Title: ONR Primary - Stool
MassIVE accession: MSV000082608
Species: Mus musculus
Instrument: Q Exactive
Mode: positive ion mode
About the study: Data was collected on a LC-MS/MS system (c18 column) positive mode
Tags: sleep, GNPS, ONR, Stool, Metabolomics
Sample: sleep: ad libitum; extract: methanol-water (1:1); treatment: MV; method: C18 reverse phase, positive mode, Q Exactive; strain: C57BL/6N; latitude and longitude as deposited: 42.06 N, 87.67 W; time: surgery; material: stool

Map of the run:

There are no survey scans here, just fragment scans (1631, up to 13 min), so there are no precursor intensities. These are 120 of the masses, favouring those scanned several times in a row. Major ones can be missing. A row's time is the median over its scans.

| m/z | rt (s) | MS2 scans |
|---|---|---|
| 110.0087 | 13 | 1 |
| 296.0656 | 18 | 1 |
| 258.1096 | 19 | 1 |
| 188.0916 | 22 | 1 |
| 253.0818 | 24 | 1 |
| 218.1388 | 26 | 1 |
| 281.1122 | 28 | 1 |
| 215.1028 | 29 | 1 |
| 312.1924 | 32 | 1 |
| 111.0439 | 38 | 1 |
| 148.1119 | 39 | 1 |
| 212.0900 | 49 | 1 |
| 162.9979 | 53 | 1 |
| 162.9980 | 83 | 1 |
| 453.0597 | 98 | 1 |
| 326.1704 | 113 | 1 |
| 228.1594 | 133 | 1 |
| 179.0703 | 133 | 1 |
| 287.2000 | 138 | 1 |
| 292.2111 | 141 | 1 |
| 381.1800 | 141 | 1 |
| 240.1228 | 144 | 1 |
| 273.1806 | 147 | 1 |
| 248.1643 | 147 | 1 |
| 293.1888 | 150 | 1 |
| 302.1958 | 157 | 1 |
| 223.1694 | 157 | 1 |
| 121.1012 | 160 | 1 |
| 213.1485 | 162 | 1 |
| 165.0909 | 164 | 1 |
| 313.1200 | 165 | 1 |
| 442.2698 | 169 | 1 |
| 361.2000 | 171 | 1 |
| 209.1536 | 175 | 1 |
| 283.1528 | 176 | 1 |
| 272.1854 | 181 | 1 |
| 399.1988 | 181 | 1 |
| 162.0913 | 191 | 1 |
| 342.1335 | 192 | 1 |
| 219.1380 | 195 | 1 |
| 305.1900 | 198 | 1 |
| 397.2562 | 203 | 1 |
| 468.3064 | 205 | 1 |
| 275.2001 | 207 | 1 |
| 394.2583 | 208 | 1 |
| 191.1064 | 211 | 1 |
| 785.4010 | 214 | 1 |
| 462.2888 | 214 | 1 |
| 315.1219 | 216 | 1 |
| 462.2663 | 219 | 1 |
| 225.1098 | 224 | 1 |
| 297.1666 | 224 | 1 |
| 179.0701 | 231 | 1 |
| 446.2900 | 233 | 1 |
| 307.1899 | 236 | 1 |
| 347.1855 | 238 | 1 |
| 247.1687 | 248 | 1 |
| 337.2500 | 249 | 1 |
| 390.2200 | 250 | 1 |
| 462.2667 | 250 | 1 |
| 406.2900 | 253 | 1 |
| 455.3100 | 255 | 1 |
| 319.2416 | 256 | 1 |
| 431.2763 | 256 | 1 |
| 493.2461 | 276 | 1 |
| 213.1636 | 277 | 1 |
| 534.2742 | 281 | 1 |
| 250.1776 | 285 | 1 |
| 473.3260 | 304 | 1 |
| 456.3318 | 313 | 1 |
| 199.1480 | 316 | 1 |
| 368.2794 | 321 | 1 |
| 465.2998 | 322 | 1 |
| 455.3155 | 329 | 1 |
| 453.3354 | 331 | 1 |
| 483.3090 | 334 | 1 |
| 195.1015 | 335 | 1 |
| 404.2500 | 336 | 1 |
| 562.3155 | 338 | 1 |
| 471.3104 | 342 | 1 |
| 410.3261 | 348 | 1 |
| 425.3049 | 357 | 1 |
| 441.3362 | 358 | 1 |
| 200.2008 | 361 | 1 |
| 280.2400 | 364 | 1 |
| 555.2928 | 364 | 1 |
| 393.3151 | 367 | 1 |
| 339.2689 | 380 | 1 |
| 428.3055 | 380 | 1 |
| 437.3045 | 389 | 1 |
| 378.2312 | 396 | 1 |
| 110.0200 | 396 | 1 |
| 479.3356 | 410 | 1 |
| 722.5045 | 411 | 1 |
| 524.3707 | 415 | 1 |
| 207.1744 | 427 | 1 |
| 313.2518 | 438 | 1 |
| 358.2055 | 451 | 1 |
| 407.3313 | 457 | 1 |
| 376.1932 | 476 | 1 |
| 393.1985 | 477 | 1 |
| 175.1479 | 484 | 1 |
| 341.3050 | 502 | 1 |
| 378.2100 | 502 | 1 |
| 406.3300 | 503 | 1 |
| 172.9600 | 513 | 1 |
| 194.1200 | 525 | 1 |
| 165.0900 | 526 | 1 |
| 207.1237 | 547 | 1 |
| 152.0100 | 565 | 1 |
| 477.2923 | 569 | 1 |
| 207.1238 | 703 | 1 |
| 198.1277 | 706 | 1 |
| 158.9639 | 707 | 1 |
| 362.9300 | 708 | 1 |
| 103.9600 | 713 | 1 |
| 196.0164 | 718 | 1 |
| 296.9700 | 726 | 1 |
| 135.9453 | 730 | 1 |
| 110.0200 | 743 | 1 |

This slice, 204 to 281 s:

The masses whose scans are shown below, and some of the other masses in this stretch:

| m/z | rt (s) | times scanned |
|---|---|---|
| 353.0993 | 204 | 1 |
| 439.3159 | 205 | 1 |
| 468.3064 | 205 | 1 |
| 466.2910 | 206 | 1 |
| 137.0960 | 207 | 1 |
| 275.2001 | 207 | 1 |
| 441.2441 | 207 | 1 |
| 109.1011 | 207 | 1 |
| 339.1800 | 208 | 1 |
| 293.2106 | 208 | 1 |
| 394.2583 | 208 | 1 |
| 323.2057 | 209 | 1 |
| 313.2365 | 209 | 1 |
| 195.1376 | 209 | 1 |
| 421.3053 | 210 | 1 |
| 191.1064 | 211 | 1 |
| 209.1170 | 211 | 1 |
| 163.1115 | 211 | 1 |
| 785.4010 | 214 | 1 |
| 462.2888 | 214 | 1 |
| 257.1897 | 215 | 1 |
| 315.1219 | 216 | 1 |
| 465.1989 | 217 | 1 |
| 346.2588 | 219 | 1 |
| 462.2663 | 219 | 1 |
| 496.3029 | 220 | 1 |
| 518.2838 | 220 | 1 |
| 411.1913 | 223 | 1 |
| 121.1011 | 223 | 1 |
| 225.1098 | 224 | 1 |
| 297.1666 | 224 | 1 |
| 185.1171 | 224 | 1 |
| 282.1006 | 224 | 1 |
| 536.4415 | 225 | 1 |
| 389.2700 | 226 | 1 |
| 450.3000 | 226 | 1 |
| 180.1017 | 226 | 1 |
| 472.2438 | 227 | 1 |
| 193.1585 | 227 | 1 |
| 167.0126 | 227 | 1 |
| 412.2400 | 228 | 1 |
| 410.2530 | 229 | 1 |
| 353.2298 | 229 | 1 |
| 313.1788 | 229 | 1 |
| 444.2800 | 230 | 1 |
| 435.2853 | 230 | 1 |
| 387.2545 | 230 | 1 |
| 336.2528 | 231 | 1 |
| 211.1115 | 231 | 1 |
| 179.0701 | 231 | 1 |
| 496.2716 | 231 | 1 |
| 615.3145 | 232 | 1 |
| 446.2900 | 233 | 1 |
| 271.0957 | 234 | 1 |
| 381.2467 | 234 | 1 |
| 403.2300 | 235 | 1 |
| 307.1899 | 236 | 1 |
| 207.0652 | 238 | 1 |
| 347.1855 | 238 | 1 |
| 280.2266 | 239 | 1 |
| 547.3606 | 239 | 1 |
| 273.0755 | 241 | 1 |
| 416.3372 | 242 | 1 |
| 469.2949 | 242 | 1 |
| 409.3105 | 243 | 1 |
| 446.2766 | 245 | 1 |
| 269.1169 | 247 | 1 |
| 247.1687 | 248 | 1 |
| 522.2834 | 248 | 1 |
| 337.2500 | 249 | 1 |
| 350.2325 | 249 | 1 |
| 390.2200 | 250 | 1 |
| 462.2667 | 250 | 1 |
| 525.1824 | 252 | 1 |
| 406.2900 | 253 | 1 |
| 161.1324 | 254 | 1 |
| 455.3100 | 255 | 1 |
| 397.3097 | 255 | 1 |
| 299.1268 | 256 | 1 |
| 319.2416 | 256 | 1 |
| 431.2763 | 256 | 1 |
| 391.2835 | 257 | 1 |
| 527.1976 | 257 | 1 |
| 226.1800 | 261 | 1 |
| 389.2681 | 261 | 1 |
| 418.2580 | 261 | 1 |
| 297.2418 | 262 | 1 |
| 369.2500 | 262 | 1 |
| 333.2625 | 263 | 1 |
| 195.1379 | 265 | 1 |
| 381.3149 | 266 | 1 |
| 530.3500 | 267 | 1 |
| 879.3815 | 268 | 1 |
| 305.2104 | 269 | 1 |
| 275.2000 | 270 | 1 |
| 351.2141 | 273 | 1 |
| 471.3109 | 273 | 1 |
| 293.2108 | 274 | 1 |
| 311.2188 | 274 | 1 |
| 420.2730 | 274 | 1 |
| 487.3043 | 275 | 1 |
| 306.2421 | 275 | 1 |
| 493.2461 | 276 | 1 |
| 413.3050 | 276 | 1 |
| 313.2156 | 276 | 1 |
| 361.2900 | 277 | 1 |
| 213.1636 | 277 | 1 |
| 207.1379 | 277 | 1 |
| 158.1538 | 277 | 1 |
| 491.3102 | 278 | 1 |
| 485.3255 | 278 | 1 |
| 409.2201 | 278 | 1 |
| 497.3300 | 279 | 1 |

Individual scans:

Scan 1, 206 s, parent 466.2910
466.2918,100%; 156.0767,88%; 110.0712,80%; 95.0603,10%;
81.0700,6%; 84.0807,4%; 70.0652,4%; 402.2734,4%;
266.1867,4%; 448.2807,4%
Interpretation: Tentative composition C24H40N3O6+. Confidence 0.64.
Fragment ions: 466.2918: C24H40N3O6+ (precursor); 448.2807: C24H38N3O5+ loss of H2O; 402.2734: C23H36N3O3+ loss of CH2O2 + H2O; 266.1867: C14H24N3O2+; 156.0767: C6H10N3O2+; 110.0712: C5H8N3+; 95.0603: C5H7N2+; 84.0807: C5H10N+; 81.0700: C6H9+; 70.0652: C4H8N+

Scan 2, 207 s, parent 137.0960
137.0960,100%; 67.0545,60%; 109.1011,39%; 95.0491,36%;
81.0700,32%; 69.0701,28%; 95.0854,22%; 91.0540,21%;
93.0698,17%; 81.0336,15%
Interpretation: The ion is C9H13O+. Confidence 1.00.
Fragment ions: 137.0960: C9H13O+ (precursor); 109.1011: C8H13+ loss of CO; 95.0854: C7H11+ loss of C2H2O; 95.0491: C6H7O+ loss of C3H6; 93.0698: C7H9+ loss of C2H4O; 91.0540: C7H7+ loss of C2H6O; 81.0700: C6H9+ loss of C3H4O; 81.0336: C5H5O+ loss of C4H8; 69.0701: C5H9+ loss of C4H4O; 67.0545: C5H7+ loss of C4H6O

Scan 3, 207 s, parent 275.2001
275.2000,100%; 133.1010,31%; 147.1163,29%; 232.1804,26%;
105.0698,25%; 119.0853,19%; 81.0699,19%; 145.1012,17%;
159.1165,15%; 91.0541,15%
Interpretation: The ion is C18H27O2+. Confidence 1.00. Class: Fatty Acyls.
Fragment ions: 275.2000: C18H27O2+ (precursor); 159.1165: C12H15+; 147.1163: C11H15+; 145.1012: C11H13+; 133.1010: C10H13+; 119.0853: C9H11+; 105.0698: C8H9+; 91.0541: C7H7+; 81.0699: C6H9+

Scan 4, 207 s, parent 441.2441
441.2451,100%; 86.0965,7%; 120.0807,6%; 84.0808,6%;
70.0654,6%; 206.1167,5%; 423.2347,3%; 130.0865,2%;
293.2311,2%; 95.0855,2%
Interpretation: Mass differences fit H2O to 423.2347. Ranked ion formulas (unconfirmed): C18H37N2O10+, score 0.72. If right, neutral C18H36N2O10, [M+H]+. If C18H37N2O10+: assigned ions: 423.2347 C18H35N2O9+, 293.2311 C15H33O5+, 206.1167 C12H16NO2+, 130.0865 C6H12NO2+, 120.0807 C8H10N+, 95.0855 C7H11+, 86.0965 C5H12N+, 84.0808 C5H10N+, 70.0654 C4H8N+.

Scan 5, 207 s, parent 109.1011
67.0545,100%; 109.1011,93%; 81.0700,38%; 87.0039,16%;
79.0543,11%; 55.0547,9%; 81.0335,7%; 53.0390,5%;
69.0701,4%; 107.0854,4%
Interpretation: The ion is C8H13+. Confidence 1.00.
Fragment ions: 109.1011: C8H13+ (precursor); 81.0700: C6H9+ loss of C2H4; 79.0543: C6H7+ loss of C2H6; 67.0545: C5H7+ loss of C3H6; 55.0547: C4H7+ loss of C4H6; 53.0390: C4H5+ loss of C4H8

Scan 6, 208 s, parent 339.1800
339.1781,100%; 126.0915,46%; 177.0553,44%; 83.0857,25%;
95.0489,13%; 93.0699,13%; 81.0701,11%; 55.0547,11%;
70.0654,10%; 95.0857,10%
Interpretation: Small ions: 126.0915 C7H12NO+, 95.0857 C7H11+, 95.0489 C6H7O+, 93.0699 C7H9+, 83.0857 C6H11+, 81.0701 C6H9+, 70.0654 C4H8N+, 55.0547 C4H7+. Often a marker: 70.0654 (proline immonium); isomers are possible.

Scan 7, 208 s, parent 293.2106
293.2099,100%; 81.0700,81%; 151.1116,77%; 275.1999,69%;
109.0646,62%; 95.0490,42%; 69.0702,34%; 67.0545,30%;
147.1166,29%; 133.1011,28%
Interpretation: The ion is C18H29O3+. Confidence 1.00. Class: Fatty Acyls.
Fragment ions: 293.2099: C18H29O3+ (precursor); 275.1999: C18H27O2+ loss of H2O; 151.1116: C10H15O+; 147.1166: C11H15+; 133.1011: C10H13+; 109.0646: C7H9O+; 95.0490: C6H7O+; 81.0700: C6H9+; 69.0702: C5H9+; 67.0545: C5H7+

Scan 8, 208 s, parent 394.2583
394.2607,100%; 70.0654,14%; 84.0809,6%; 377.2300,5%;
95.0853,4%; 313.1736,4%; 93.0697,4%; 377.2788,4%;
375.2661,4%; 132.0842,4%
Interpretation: Tentative composition C22H36NO5+. A better scan would help confirm this. Confidence 0.82.
Fragment ions: 394.2607: C22H36NO5+ (precursor); 95.0853: C7H11+; 93.0697: C7H9+; 84.0809: C5H10N+; 70.0654: C4H8N+

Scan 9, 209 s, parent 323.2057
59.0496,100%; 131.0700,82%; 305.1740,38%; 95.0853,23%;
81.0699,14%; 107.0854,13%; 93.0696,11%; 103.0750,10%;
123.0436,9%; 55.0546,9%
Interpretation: Small ions: 131.0700 C6H11O3+, 107.0854 C8H11+, 103.0750 C5H11O2+, 95.0853 C7H11+, 93.0696 C7H9+, 81.0699 C6H9+, 59.0496 C3H7O+, 55.0546 C4H7+.

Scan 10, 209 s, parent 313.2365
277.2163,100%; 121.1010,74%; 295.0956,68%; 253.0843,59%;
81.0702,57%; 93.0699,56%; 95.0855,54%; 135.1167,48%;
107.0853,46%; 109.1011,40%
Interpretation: The ion is C18H33O4+. Confidence 1.00.
Fragment ions: 277.2163: C18H29O2+ loss of 2 H2O; 135.1167: C10H15+; 121.1010: C9H13+; 109.1011: C8H13+; 107.0853: C8H11+; 95.0855: C7H11+; 93.0699: C7H9+; 81.0702: C6H9+

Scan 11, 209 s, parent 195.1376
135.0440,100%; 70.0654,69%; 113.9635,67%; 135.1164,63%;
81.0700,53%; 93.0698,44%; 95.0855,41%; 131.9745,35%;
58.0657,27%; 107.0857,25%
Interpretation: Mass differences fit C2H4O2 to 135.1164. Small ions: 135.1164 C10H15+, 107.0857 C8H11+, 95.0855 C7H11+, 93.0698 C7H9+, 81.0700 C6H9+, 58.0657 C3H8N+.

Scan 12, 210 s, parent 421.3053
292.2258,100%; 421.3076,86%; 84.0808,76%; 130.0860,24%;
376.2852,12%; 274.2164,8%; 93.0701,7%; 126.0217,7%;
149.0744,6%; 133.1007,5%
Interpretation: Tentative composition C24H41N2O4+. Confidence 0.73.
Fragment ions: 421.3076: C24H41N2O4+ (precursor); 376.2852: C23H38NO3+ loss of CH3NO; 292.2258: C18H30NO2+; 274.2164: C18H28NO+; 133.1007: C10H13+; 130.0860: C6H12NO2+; 93.0701: C7H9+; 84.0808: C5H10N+

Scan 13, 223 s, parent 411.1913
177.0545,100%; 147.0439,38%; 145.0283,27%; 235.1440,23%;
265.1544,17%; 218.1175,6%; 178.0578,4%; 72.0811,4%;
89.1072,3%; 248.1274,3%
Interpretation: Likely COc1cc(C=CC(=O)NCCCCNC(=O)C=Cc2ccc(O)cc2)ccc1O (C23H26N2O5, [M+H]+). Confidence 0.73. Class: Cinnamic acids and derivatives.
Possible structures for C23H26N2O5 [M+H]+ (probability): 0.73 COc1cc(C=CC(=O)NCCCCNC(=O)C=Cc2ccc(O)cc2)ccc1O; 0.04 Coumaroyl feruloylputrescine, COc1cc(C=CC(=O)N(CCCCN)C(=O)C=Cc2ccc(O)cc2)ccc1O; 0.23 something else
Fragment ions: 265.1544: C14H21N2O3+; 235.1440: C13H19N2O2+ (piece *NCCCCNC(=O)C=Cc1ccc(O)cc1); 218.1175: C13H16NO2+ (piece *CCCCNC(=O)C=Cc1ccc(O)cc1); 177.0545: C10H9O3+ feruloyl acylium; 147.0439: C9H7O2+ coumaroyl acylium; 145.0283: C9H5O2+; 72.0811: C4H10N+

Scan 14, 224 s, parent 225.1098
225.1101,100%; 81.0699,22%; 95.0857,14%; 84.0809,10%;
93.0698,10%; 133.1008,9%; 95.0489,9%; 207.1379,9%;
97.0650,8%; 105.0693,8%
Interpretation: Small ions: 133.1008 C10H13+, 105.0693 C8H9+, 97.0650 C6H9O+, 95.0857 C7H11+, 84.0809 C5H10N+, 81.0699 C6H9+. Often a marker: 84.0809 (lysine or pipecolate immonium); isomers are possible.

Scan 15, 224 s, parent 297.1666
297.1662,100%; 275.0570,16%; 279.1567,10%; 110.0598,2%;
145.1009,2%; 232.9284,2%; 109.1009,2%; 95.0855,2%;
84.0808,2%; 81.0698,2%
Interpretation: Mass differences fit H2O to 279.1567. Small ions: 145.1009 C11H13+, 110.0598 C6H8NO+, 109.1009 C8H13+, 95.0855 C7H11+, 84.0808 C5H10N+, 81.0698 C6H9+.

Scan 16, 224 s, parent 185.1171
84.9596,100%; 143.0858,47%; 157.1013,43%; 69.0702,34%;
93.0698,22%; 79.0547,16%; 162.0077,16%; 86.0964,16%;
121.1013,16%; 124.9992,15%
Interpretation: Mass differences fit CH2O2 + H2O to 121.1013. Small ions: 121.1013 C9H13+, 93.0698 C7H9+, 79.0547 C6H7+, 69.0702 C5H9+.

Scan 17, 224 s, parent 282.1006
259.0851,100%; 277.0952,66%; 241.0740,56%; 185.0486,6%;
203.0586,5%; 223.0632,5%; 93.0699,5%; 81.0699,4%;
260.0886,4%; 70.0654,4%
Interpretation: Reads as metal adduct ion. Confidence 0.75.

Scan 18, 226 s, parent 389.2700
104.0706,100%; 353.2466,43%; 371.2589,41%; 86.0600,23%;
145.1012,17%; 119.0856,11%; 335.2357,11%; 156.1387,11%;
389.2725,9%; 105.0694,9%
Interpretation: Tentative composition C24H37O4+.

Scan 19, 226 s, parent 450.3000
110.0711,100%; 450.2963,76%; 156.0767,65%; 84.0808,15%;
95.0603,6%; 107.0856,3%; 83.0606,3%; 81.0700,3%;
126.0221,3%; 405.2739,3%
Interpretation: Small ions: 156.0767 C6H10N3O2+, 110.0711 C5H8N3+, 95.0603 C5H7N2+, 84.0808 C5H10N+. Often a marker: 110.0711 (histidine immonium); isomers are possible.

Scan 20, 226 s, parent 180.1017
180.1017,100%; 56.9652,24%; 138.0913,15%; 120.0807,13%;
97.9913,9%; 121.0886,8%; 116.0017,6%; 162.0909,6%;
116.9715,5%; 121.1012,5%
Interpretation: The ion is C10H14NO2+. Confidence 0.99.
Fragment ions: 180.1017: C10H14NO2+ (precursor); 162.0909: C10H12NO+ loss of H2O; 138.0913: C8H12NO+ loss of C2H2O; 121.1012: C9H13+ loss of CHNO2; 121.0886: C8H11N+•; 120.0807: C8H10N+ loss of C2H4O2

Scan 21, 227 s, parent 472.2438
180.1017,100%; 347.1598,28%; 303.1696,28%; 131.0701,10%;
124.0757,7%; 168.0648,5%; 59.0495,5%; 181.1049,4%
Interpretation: Tentative composition C25H34N3O6+. This ion alone may not settle the call. Confidence 0.89.
Fragment ions: 347.1598: C18H23N2O5+; 303.1696: C17H23N2O3+; 180.1017: C10H14NO2+; 168.0648: C8H10NO3+; 131.0701: C6H11O3+; 124.0757: C7H10NO+; 59.0495: C3H7O+

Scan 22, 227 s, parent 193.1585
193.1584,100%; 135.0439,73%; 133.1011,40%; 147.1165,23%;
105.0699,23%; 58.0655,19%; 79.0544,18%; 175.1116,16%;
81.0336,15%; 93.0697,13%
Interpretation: The ion is C13H21O+. Confidence 0.99.
Fragment ions: 193.1584: C13H21O+ (precursor); 147.1165: C11H15+ loss of C2H6O; 133.1011: C10H13+ loss of C3H8O; 105.0699: C8H9+ loss of C5H12O; 93.0697: C7H9+; 81.0336: C5H5O+; 79.0544: C6H7+

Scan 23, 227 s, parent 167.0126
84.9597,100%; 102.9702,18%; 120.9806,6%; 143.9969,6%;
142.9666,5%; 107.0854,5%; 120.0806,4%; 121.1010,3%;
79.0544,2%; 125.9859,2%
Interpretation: Reads as inorganic or metal-containing ion. Confidence 0.80.

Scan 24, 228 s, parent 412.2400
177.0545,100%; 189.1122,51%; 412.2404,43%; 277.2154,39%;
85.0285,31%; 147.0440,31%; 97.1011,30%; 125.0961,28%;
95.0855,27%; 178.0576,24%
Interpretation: Small ions: 125.0961 C8H13O+, 97.1011 C7H13+, 95.0855 C7H11+, 85.0285 C4H5O2+.

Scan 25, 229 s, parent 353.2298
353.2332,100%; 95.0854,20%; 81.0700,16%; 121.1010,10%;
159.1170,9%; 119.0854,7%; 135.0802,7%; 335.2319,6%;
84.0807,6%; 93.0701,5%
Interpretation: Small ions: 159.1170 C12H15+, 135.0802 C9H11O+, 121.1010 C9H13+, 119.0854 C9H11+, 95.0854 C7H11+, 93.0701 C7H9+, 84.0807 C5H10N+, 81.0700 C6H9+. Often a marker: 84.0807 (lysine or pipecolate immonium); isomers are possible.

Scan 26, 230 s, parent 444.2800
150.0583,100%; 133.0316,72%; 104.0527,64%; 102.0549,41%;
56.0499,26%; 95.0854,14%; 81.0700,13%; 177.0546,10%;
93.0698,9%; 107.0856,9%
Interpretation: Small ions: 107.0856 C8H11+, 102.0549 C4H8NO2+, 95.0854 C7H11+, 93.0698 C7H9+, 81.0700 C6H9+, 56.0499 C3H6N+.

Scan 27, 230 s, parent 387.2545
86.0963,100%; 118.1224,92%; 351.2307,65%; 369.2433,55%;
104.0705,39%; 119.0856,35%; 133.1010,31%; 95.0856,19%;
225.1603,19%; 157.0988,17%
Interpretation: Mass differences fit H2O to 369.2433. Small ions: 133.1010 C10H13+, 119.0856 C9H11+, 118.1224 C6H16NO+, 104.0705 C4H10NO2+, 95.0856 C7H11+, 86.0963 C5H12N+. Often a marker: 86.0963 (leucine or isoleucine immonium); isomers are possible.

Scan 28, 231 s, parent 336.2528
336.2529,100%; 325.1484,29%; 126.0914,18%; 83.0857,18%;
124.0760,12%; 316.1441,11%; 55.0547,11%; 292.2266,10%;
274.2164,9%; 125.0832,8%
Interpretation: Likely formula C20H33NO3 ([M+H]+, ion C20H34NO3+). Confidence 0.80.
Fragment ions: 336.2529: C20H34NO3+ (precursor); 292.2266: C18H30NO2+ loss of C2H4O; 274.2164: C18H28NO+ loss of C2H6O2; 126.0914: C7H12NO+; 124.0760: C7H10NO+; 83.0857: C6H11+; 55.0547: C4H7+

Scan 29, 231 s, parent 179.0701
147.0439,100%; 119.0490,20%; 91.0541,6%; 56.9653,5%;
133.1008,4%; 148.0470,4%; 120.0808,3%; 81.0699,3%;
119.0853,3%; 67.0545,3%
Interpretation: Tentatively Methyl 4-hydroxycinnamate, COC(=O)C=Cc1ccc(O)cc1 (C10H10O3, [M+H]+). Confidence 0.65. Class: Cinnamic acids and derivatives.
Possible structures for C10H10O3 [M+H]+ (probability): 0.65 Methyl 4-hydroxycinnamate, COC(=O)C=Cc1ccc(O)cc1; 0.04 methyl (2E)-3-(3-hydroxyphenyl)acrylate, COC(=O)C=Cc1cccc(O)c1; 0.31 something else
Fragment ions: 147.0439: C9H7O2+ loss of CH4O; 119.0490: C8H7O+ loss of C2H4O2; 91.0541: C7H7+ loss of C3H4O3

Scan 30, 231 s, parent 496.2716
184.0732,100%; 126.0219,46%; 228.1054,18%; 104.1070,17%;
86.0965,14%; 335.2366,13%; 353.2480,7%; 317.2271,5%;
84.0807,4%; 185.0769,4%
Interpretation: Small ions: 104.1070 C5H14NO+, 86.0965 C5H12N+. Often a marker: 104.1070 (choline); isomers are possible.

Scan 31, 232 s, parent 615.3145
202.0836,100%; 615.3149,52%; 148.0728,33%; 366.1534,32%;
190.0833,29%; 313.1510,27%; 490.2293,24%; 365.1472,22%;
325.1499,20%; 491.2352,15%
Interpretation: Tentatively Urobilinogen, CCC1=C(C)C(Cc2[nH]c(Cc3[nH]c(CC4NC(=O)C(C)=C4CC)c(C)c3CCC(=O)O)c(CCC(=O)O)c2C)NC1=O (C33H44N4O6, [M+Na]+). Confidence 0.64. Class: Tetrapyrroles and derivatives.
Possible structures for C33H44N4O6 [M+Na]+ (probability): 0.64 Urobilinogen, CCC1=C(C)C(Cc2[nH]c(Cc3[nH]c(CC4NC(=O)C(C)=C4CC)c(C)c3CCC(=O)O)c(CCC(=O)O)c2C)NC1=O; 0.04 CCC1=C(C)C(Cc2[nH]c(Cc3[nH]c(CC4NC(=O)C(CC)=C4C)c(C)c3CCC(=O)O)c(CCC(=O)O)c2C)NC1=O; 0.32 something else
Fragment ions: 615.3149: C33H44N4NaO6+ (precursor); 490.2293: C26H33N3NaO5+; 365.1472: C19H22N2NaO4+; 325.1499: C14H21N4O5+; 202.0836: C10H13NNaO2+; 190.0833: C9H13NNaO2+; 148.0728: C7H11NNaO+

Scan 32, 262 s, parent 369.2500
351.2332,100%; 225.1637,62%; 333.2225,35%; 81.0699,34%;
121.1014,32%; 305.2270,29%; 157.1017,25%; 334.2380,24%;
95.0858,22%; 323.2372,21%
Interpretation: Small ions: 157.1017 C12H13+, 121.1014 C9H13+, 95.0858 C7H11+, 81.0699 C6H9+.

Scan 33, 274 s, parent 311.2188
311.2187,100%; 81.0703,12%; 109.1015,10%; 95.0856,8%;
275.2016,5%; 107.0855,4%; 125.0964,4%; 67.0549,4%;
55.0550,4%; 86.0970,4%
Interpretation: Small ions: 109.1015 C8H13+, 107.0855 C8H11+, 95.0856 C7H11+, 86.0970 C5H12N+, 81.0703 C6H9+, 67.0549 C5H7+. Often a marker: 86.0970 (leucine or isoleucine immonium); isomers are possible.

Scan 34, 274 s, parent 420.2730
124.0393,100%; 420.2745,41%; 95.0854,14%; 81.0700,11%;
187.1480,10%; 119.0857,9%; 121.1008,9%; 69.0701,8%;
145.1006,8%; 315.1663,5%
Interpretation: Ranked ion formulas (unconfirmed): C24H38NO5+, score 0.66. If C24H38NO5+: assigned product ions: 187.1480 C14H19+, 145.1006 C11H13+, 121.1008 C9H13+, 119.0857 C9H11+, 95.0854 C7H11+, 81.0700 C6H9+, 69.0701 C5H9+.

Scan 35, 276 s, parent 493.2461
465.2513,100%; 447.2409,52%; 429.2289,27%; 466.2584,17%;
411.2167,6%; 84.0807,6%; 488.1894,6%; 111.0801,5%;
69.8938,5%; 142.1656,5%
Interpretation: Mass differences fit CO to 465.2513, CH2O2 to 447.2409, CH2O2 + H2O to 429.2289. Small ions: 84.0807 C5H10N+. Ranked ion formulas (unconfirmed): C26H38ClN2O5+, score 0.29.

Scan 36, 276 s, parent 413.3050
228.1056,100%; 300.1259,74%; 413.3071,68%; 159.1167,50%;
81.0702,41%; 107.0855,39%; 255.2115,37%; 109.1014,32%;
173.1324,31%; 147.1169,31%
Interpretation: The ion is C27H41O3+. Confidence 0.99. Class: Steroids and steroid derivatives.
Possible structures (probability): 0.11 Calcipotriol, C=C1C(=CC=C2CCCC3(C)C2CCC3C(C)C=CC(O)C2CC2)CC(O)CC1O as [M+H]+; 0.07 CC(C=CCC(C)C1CCC2C3C(O)CC4CC(O)CCC4(C)C3CC(O)C12C)C(=O)O as [M+H-2H2O]+; 0.04 CC(CCC(O)C(C)C(=O)O)C1CCC2C3C(O)C=C4CC(O)CCC4(C)C3CCC12C as [M+H-2H2O]+; 0.78 something else
Fragment ions: 413.3071: C27H41O3+ (precursor); 255.2115: C19H27+; 173.1324: C13H17+; 159.1167: C12H15+; 147.1169: C11H15+; 109.1014: C8H13+; 107.0855: C8H11+; 81.0702: C6H9+

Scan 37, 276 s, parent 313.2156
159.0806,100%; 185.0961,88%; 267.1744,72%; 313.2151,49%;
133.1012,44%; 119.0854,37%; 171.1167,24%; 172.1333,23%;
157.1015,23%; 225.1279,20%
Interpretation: Tentative composition C21H29O2+. Confidence 0.86.
Fragment ions: 313.2151: C21H29O2+ (precursor); 267.1744: C19H23O+ loss of C2H6O; 225.1279: C16H17O+ loss of C5H12O; 185.0961: C13H13O+; 171.1167: C13H15+; 159.0806: C11H11O+; 157.1015: C12H13+; 133.1012: C10H13+; 119.0854: C9H11+

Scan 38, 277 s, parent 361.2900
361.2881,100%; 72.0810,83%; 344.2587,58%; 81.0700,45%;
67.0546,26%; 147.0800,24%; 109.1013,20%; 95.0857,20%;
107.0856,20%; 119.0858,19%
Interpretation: Small ions: 119.0858 C9H11+, 109.1013 C8H13+, 107.0856 C8H11+, 95.0857 C7H11+, 81.0700 C6H9+, 72.0810 C4H10N+, 67.0546 C5H7+.

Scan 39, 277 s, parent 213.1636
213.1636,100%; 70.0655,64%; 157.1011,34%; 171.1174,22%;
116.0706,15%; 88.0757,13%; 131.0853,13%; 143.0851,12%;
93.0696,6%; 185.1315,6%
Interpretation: Mass differences fit C3H6 to 171.1174, C4H8 to 157.1011. Small ions: 171.1174 C13H15+, 157.1011 C12H13+, 143.0851 C11H11+, 131.0853 C10H11+, 93.0696 C7H9+.

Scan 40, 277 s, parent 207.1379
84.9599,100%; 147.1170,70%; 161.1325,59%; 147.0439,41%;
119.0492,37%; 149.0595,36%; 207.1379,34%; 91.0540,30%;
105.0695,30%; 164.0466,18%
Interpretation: The ion is C13H19O2+. Confidence 0.99.
Fragment ions: 207.1379: C13H19O2+ (precursor); 161.1325: C12H17+ loss of CH2O2; 149.0595: C9H9O2+ loss of C4H10; 147.1170: C11H15+ loss of C2H4O2; 119.0492: C8H7O+ loss of C5H12O; 105.0695: C8H9+; 91.0540: C7H7+

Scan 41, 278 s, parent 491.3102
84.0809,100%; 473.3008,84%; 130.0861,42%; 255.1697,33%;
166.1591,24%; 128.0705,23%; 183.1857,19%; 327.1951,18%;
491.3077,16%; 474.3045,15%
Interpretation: Tentative composition C27H43N2O6+. Confidence 0.77.
Fragment ions: 491.3077: C27H43N2O6+ (precursor); 473.3008: C27H41N2O5+ loss of H2O; 327.1951: C21H27O3+; 255.1697: C13H23N2O3+; 183.1857: C11H23N2+; 166.1591: C11H20N+; 130.0861: C6H12NO2+; 128.0705: C6H10NO2+; 84.0809: C5H10N+

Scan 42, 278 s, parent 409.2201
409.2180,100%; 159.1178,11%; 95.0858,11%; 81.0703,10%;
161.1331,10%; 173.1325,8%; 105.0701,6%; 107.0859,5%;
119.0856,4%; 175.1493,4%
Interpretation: Small ions: 173.1325 C13H17+, 161.1331 C12H17+, 119.0856 C9H11+, 107.0859 C8H11+, 105.0701 C8H9+, 95.0858 C7H11+, 81.0703 C6H9+.

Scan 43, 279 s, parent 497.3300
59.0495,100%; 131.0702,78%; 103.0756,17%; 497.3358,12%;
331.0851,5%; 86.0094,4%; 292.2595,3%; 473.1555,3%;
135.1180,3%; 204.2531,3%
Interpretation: Likely formula C24H48O10 ([M+H]+, ion C24H49O10+). Confidence 0.82.
Possible structures for C24H48O10 [M+H]+ (probability): 0.18 CC(O)COC(C)COC(C)COC(C)COC(C)COC(C)COC(C)COC(C)C(=O)O (in silico); 0.05 CC(O)COC(C)COC(C)COC(C)C(=O)OC(C)COC(C)COC(C)COC(C)CO; 0.04 CC(O)COC(C)COC(C)COC(C)COC(C)COC(C)COC(C)COCCC(=O)O; 0.73 something else
Fragment ions: 497.3358: C24H49O10+ (precursor); 131.0702: C6H11O3+; 103.0756: C5H11O2+; 59.0495: C3H7O+

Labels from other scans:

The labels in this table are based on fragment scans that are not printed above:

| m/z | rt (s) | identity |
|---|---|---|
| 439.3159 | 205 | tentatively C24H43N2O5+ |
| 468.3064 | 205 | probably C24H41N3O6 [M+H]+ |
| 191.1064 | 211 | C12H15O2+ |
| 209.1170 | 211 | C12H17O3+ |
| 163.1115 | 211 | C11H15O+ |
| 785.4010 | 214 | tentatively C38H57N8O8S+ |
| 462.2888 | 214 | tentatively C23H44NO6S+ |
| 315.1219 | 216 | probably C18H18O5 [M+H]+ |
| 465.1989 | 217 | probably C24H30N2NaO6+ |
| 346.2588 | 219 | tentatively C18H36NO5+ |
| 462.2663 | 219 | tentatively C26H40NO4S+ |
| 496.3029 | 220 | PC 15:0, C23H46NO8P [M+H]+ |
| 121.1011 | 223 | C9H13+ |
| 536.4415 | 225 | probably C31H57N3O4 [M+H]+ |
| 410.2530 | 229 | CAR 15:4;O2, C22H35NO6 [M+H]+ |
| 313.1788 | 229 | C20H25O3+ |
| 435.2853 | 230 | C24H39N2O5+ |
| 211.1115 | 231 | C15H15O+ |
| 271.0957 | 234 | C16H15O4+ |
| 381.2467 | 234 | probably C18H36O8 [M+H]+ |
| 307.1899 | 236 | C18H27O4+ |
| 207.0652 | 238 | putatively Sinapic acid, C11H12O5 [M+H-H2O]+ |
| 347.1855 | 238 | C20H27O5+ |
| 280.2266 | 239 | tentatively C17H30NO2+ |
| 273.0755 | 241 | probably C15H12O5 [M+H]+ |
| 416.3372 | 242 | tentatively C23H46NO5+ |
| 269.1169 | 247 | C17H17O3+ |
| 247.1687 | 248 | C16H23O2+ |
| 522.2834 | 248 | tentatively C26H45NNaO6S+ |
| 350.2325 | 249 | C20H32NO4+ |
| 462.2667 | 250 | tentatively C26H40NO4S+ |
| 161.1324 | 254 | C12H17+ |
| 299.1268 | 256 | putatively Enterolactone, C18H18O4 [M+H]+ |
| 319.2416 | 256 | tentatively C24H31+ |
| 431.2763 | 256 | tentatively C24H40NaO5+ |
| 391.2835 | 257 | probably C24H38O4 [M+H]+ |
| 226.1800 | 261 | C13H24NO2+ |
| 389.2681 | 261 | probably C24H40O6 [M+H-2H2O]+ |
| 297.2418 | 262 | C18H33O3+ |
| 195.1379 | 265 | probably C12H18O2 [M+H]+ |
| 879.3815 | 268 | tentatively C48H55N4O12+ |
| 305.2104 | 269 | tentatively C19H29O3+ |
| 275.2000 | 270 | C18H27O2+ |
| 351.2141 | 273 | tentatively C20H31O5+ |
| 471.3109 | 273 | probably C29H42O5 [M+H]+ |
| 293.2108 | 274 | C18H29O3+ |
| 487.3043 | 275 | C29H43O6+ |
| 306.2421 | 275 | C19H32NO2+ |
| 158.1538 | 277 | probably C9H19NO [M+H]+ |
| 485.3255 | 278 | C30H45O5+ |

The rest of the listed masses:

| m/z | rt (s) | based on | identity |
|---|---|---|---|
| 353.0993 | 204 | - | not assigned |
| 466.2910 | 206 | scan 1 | tentatively C24H40N3O6+ |
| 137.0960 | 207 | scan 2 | C9H13O+ |
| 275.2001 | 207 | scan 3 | C18H27O2+ |
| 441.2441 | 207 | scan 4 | not assigned |
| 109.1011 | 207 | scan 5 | C8H13+ |
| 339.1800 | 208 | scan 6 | not assigned |
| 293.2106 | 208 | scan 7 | C18H29O3+ |
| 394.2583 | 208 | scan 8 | tentatively C22H36NO5+ |
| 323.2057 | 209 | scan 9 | not assigned |
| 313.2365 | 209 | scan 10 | C18H33O4+ |
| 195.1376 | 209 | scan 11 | not assigned |
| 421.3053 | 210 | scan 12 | tentatively C24H41N2O4+ |
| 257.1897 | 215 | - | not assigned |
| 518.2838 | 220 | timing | probably [M+Na]+ of the molecule that gives 496.3029 (PC 15:0) |
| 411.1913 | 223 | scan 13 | likely COc1cc(C=CC(=O)NCCCCNC(=O)C=Cc2ccc(O)cc2)ccc1O, C23H26N2O5 [M+H]+ |
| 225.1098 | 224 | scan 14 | not assigned |
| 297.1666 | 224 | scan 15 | not assigned |
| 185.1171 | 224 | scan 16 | not assigned |
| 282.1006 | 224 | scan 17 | probably a metal adduct ion |
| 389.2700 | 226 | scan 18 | tentatively C24H37O4+ |
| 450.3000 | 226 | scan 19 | not assigned |
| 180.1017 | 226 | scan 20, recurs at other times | C10H14NO2+ (perhaps background, or a peak's tail) |
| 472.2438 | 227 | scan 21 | tentatively C25H34N3O6+ |
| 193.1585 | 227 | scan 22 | C13H21O+ |
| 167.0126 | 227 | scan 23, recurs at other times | probably an inorganic or metal-containing ion (perhaps background, or a peak's tail) |
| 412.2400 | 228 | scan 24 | not assigned |
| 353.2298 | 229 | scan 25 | not assigned |
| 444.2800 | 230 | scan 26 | not assigned |
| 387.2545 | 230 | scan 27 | not assigned |
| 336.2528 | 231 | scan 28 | probably C20H33NO3 [M+H]+ |
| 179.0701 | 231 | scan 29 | tentatively Methyl 4-hydroxycinnamate, C10H10O3 [M+H]+ |
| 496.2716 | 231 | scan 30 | not assigned |
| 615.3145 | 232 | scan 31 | tentatively Urobilinogen, C33H44N4O6 [M+Na]+ |
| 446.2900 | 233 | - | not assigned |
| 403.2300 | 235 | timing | probably [M+Na]+ of the molecule that gives 381.2467 (C18H36O8) |
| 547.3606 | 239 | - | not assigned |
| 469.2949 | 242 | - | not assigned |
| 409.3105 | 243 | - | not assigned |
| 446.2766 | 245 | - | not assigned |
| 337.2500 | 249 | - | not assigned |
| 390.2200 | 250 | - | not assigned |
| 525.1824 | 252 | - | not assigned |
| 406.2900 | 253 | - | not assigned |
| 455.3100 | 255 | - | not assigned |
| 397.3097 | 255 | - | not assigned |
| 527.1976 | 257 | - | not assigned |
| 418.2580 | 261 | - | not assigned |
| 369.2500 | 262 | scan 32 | not assigned |
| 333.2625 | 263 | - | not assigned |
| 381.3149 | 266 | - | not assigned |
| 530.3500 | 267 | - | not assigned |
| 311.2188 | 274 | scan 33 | not assigned |
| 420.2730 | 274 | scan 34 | not assigned |
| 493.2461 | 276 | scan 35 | not assigned |
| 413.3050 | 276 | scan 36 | C27H41O3+ |
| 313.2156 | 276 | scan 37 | tentatively C21H29O2+ |
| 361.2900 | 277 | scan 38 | not assigned |
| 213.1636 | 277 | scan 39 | not assigned |
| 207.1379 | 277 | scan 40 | C13H19O2+ |
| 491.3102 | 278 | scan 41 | tentatively C27H43N2O6+ |
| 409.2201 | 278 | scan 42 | not assigned |
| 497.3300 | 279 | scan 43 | probably C24H48O10 [M+H]+ |

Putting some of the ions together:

- At 220 s, 2 masses probably come from one molecule, PC 15:0 (C23H46NO8P): 496.3029 [M+H]+ and 518.2838 [M+Na]+.
- At 234 s, 2 masses probably come from one molecule, C18H36O8: 381.2467 [M+H]+ and 403.2300 [M+Na]+.